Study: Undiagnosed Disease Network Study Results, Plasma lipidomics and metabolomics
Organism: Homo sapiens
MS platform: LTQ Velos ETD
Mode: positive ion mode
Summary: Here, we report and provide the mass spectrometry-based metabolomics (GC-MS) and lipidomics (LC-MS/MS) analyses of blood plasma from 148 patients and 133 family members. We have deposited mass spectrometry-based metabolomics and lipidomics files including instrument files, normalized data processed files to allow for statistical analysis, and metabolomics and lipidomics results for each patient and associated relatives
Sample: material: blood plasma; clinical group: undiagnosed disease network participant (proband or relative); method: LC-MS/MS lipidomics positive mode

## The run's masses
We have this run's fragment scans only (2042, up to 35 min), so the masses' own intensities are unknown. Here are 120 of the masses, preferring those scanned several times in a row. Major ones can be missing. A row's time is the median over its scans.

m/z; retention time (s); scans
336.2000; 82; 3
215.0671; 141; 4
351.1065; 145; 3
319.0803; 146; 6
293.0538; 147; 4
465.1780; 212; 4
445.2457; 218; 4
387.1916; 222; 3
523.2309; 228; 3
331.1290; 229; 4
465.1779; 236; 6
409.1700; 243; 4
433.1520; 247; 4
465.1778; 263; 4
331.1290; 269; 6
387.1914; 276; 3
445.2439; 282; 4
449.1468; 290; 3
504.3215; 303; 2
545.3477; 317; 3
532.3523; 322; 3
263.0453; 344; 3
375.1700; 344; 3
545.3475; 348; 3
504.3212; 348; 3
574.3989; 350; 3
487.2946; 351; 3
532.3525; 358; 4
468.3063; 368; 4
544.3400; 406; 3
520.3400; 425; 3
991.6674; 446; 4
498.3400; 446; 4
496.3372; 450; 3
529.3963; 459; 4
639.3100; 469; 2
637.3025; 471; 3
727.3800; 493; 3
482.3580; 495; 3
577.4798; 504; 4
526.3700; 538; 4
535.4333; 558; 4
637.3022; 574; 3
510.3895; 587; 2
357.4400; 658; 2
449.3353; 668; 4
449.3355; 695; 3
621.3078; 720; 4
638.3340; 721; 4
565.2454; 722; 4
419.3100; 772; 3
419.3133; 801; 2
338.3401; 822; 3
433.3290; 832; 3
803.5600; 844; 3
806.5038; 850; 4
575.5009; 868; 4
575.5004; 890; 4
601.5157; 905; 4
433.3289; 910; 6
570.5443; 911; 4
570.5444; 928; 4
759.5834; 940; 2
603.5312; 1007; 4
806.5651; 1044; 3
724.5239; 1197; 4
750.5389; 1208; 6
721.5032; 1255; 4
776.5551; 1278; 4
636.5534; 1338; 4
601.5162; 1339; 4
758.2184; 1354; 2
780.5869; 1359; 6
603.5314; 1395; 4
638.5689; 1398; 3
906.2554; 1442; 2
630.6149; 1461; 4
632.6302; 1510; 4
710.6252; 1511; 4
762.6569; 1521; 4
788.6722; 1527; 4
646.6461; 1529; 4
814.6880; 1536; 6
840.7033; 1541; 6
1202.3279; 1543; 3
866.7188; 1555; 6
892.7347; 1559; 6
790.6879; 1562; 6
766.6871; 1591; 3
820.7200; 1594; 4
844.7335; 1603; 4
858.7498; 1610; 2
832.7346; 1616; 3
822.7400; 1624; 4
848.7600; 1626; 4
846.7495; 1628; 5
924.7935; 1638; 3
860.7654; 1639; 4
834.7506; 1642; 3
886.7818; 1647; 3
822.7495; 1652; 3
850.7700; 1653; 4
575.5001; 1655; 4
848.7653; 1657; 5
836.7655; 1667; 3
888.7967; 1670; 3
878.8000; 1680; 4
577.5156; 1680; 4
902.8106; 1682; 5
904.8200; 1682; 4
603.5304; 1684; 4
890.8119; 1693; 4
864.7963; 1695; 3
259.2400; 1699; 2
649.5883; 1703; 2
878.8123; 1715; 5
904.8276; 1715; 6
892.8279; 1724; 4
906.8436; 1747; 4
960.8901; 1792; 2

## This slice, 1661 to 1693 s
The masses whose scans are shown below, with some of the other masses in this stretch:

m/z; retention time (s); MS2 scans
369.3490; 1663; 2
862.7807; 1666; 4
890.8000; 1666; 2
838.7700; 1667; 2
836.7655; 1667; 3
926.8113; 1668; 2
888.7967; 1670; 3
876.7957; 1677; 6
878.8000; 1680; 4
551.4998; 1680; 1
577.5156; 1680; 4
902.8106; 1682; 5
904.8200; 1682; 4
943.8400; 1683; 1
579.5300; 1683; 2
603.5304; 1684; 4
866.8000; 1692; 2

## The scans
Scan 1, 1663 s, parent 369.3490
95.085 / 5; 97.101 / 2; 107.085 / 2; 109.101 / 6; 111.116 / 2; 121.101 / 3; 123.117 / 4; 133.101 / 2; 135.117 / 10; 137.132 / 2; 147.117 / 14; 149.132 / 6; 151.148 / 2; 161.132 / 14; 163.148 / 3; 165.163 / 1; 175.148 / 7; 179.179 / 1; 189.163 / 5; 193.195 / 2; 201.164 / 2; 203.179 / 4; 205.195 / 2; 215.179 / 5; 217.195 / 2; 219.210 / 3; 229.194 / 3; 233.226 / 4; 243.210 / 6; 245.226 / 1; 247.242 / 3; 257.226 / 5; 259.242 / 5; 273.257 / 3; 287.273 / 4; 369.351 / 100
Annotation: The ion is C27H45+.
Annotated peaks:
95.085 C7H11+
97.101 C7H13+
107.085 C8H11+
109.101 C8H13+
111.116 C8H15+
121.101 C9H13+
123.117 C9H15+
133.101 C10H13+
135.117 C10H15+
137.132 C10H17+
147.117 C11H15+
149.132 C11H17+
151.148 C11H19+
161.132 C12H17+
163.148 C12H19+
165.163 C12H21+
175.148 C13H19+
179.179 C13H23+
189.163 C14H21+
193.195 C14H25+
201.164 C15H21+
203.179 C15H23+
205.195 C15H25+
215.179 C16H23+
217.195 C16H25+
219.210 C16H27+
229.194 C17H25+
233.226 C17H29+
243.210 C18H27+
245.226 C18H29+
247.242 C18H31+
257.226 C19H29+
259.242 C19H31+
273.257 C20H33+ (loss of C7H12)
287.273 C21H35+ (loss of C6H10)
369.351 C27H45+ (precursor)

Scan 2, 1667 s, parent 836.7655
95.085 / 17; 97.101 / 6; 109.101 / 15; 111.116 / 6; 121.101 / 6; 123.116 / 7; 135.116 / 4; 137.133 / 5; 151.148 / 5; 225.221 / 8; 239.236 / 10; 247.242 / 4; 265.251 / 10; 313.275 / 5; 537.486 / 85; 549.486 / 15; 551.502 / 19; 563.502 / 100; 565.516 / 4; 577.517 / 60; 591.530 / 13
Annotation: triacylglycerol; TG 49:1; C52H98O6; [M+NH4]+.
Annotated peaks:
95.085 C7H11+
97.101 C7H13+
109.101 C8H13+
111.116 C8H15+
121.101 C9H13+
123.116 C9H15+
135.116 C10H15+
137.133 C10H17+
151.148 C11H19+
225.221 C15H29O+
239.236 C16H31O+
265.251 C18H33O+
537.486 C34H65O4+
549.486 C35H65O4+
551.502 C35H67O4+
563.502 C36H67O4+
565.516 C36H69O4+
577.517 C37H69O4+

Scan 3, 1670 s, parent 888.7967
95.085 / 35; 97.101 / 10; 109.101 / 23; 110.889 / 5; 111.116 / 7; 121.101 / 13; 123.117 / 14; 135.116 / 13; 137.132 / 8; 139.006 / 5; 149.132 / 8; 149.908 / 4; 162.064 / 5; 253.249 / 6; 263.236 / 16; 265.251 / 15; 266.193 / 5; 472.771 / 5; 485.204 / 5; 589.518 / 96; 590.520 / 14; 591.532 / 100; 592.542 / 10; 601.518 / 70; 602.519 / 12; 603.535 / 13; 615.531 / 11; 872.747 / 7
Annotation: triacylglycerol; TG 53:3; C56H102O6; [M+NH4]+.
Annotated peaks:
95.085 C7H11+
97.101 C7H13+
109.101 C8H13+
111.116 C8H15+
121.101 C9H13+
123.117 C9H15+
135.116 C10H15+
137.132 C10H17+
149.132 C11H17+
263.236 C18H31O+
589.518 C38H69O4+
591.532 C38H71O4+
601.518 C39H69O4+
615.531 C40H71O4+

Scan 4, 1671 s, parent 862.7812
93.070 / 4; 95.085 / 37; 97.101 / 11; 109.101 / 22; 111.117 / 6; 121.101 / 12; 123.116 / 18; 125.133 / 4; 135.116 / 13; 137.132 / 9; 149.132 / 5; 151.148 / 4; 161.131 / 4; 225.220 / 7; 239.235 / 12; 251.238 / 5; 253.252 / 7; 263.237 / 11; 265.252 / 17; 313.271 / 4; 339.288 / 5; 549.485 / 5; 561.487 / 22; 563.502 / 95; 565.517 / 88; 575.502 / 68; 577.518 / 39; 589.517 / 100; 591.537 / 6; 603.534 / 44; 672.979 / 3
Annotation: Level 3: TG 51:2 | C54H100O6 | [M+NH4]+.
Annotated peaks:
95.085 C7H11+
97.101 C7H13+
109.101 C8H13+
111.117 C8H15+
121.101 C9H13+
123.116 C9H15+
125.133 C9H17+
135.116 C10H15+
137.132 C10H17+
149.132 C11H17+
151.148 C11H19+
225.220 C15H29O+
239.235 C16H31O+
253.252 C17H33O+
263.237 C18H31O+
265.252 C18H33O+
339.288 C21H39O3+
549.485 C35H65O4+
561.487 C36H65O4+
563.502 C36H67O4+
565.517 C36H69O4+
575.502 C37H67O4+
577.518 C37H69O4+
589.517 C38H69O4+
603.534 C39H71O4+

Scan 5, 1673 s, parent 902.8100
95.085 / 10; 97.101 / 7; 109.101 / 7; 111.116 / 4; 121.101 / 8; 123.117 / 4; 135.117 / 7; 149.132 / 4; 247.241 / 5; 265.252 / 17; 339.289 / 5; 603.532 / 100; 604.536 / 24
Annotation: [M+NH4]+ of TG 54:3, C57H104O6 (rule-based lipid annotation).
Annotated peaks:
95.085 C7H11+
97.101 C7H13+
109.101 C8H13+
111.116 C8H15+
121.101 C9H13+
135.117 C10H15+
247.241 C18H31+
265.252 C18H33O+
339.289 C21H39O3+
603.532 C39H71O4+

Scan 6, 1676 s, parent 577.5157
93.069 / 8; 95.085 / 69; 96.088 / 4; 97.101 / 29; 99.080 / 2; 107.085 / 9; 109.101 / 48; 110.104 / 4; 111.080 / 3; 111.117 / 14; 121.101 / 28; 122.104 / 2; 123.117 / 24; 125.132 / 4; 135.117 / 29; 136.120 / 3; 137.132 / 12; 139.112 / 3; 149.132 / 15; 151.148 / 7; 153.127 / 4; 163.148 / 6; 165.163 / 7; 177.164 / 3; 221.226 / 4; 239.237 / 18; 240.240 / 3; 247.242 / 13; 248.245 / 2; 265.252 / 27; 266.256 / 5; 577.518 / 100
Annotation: The ion is C37H69O4+.
Annotated peaks:
93.069 C7H9+
95.085 C7H11+
97.101 C7H13+
107.085 C8H11+
109.101 C8H13+
111.117 C8H15+
121.101 C9H13+
123.117 C9H15+
125.132 C9H17+
135.117 C10H15+
137.132 C10H17+
149.132 C11H17+
151.148 C11H19+
153.127 C10H17O+
163.148 C12H19+
165.163 C12H21+
177.164 C13H21+
221.226 C16H29+
239.237 C16H31O+
247.242 C18H31+
265.252 C18H33O+
577.518 C37H69O4+ (precursor)

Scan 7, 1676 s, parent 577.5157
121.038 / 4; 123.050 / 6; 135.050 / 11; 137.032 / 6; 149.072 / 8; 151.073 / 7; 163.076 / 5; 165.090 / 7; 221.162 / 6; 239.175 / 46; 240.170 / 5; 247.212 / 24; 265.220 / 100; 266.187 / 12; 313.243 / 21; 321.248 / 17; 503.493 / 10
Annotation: The ion is C37H69O4+. This scan alone may not settle the call. Some main peaks are unassigned, so the spectrum may be mixed.

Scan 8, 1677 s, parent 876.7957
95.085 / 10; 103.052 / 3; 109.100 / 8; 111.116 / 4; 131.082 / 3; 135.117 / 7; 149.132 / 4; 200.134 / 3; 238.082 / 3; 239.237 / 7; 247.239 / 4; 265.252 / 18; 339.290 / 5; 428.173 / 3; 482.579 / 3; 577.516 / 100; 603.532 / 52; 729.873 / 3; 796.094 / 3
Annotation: [M+NH4]+ of TG 52:2, C55H102O6 (rule-based lipid annotation).
Annotated peaks:
95.085 C7H11+
109.100 C8H13+
135.117 C10H15+
239.237 C16H31O+
265.252 C18H33O+
577.516 C37H69O4+
603.532 C39H71O4+

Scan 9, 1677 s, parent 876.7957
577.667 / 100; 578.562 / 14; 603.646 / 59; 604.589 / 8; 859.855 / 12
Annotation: The ion is C55H106NO6+. This scan alone may not settle the call.

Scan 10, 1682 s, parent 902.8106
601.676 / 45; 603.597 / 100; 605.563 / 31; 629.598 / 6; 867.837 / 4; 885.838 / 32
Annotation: Tentative composition C57H108NO6+.

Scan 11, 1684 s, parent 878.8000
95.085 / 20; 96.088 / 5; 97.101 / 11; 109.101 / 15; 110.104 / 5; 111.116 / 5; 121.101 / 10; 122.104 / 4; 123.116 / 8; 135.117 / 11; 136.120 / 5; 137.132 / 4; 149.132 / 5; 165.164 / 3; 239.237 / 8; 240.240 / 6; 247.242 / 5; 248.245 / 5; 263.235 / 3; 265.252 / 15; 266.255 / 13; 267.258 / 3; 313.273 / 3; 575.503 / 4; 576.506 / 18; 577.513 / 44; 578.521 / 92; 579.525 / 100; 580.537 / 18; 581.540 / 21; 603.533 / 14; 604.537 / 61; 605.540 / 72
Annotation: Tentative composition C55H106NO6+. The selected precursor is its M+2 isotope peak.

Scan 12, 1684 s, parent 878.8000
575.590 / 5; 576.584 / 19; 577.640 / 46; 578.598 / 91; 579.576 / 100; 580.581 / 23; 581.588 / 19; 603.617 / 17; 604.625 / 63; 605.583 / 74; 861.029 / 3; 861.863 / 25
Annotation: Tentative composition C55H106NO6+. The selected precursor is its M+2 isotope peak.

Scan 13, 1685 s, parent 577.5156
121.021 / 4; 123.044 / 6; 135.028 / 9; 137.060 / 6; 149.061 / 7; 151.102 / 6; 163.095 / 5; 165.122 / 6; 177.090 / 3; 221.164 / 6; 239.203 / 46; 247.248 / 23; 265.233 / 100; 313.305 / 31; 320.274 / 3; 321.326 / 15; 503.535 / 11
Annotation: The ion is C37H69O4+. This scan alone may not settle the call.

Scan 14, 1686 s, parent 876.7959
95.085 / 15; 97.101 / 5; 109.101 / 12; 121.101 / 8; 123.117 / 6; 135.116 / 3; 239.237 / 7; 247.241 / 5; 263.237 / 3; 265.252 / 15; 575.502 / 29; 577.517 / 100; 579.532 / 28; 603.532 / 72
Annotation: triacylglycerol; TG 52:2; C55H102O6; [M+NH4]+.
Annotated peaks:
95.085 C7H11+
97.101 C7H13+
109.101 C8H13+
121.101 C9H13+
123.117 C9H15+
239.237 C16H31O+
247.241 C18H31+
265.252 C18H33O+
575.502 C37H67O4+
577.517 C37H69O4+
579.532 C37H71O4+
603.532 C39H71O4+

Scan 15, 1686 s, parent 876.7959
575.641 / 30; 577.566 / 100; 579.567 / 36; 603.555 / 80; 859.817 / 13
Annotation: The ion is C55H106NO6+. This scan alone may not settle the call.

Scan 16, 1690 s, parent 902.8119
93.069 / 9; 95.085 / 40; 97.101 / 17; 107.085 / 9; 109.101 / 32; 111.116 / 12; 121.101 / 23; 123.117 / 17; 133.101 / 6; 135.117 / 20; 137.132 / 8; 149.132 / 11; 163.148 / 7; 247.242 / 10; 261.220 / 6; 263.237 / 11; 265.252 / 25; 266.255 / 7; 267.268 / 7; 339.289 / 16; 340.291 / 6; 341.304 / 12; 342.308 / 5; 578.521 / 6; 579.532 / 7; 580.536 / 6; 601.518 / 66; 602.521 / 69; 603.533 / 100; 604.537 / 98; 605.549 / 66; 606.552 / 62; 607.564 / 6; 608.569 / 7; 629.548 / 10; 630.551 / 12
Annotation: Lipid: TG 54:3 (C57H104O6, [M+NH4]+). Only the total of carbons and double bonds is known.
Annotated peaks:
93.069 C7H9+
95.085 C7H11+
97.101 C7H13+
107.085 C8H11+
109.101 C8H13+
111.116 C8H15+
121.101 C9H13+
123.117 C9H15+
133.101 C10H13+
135.117 C10H15+
137.132 C10H17+
149.132 C11H17+
163.148 C12H19+
247.242 C18H31+
261.220 C18H29O+
263.237 C18H31O+
265.252 C18H33O+
267.268 C18H35O+
339.289 C21H39O3+
341.304 C21H41O3+
579.532 C37H71O4+
601.518 C39H69O4+
603.533 C39H71O4+
605.549 C39H73O4+
607.564 C39H75O4+
629.548 C41H73O4+

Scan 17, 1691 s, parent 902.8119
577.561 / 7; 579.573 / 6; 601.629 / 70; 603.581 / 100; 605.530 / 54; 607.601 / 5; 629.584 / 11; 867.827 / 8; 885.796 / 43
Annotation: Tentative composition C57H108NO6+.

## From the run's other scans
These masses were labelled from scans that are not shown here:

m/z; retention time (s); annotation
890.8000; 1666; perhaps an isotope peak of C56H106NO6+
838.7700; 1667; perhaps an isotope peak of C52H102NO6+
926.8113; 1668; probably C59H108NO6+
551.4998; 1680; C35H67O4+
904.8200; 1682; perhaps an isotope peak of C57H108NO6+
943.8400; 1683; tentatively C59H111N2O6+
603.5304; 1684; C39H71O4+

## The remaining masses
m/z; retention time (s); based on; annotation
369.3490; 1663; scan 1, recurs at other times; C27H45+ (perhaps background, or a peak's tail)
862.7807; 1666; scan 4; TG 51:2, C54H100O6 [M+NH4]+
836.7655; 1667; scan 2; TG 49:1, C52H98O6 [M+NH4]+
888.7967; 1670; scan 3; TG 53:3, C56H102O6 [M+NH4]+
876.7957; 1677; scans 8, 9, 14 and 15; TG 52:2, C55H102O6 [M+NH4]+
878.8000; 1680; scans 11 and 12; perhaps an isotope peak of C55H106NO6+
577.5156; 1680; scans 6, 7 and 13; C37H69O4+
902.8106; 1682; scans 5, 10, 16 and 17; TG 54:3, C57H104O6 [M+NH4]+
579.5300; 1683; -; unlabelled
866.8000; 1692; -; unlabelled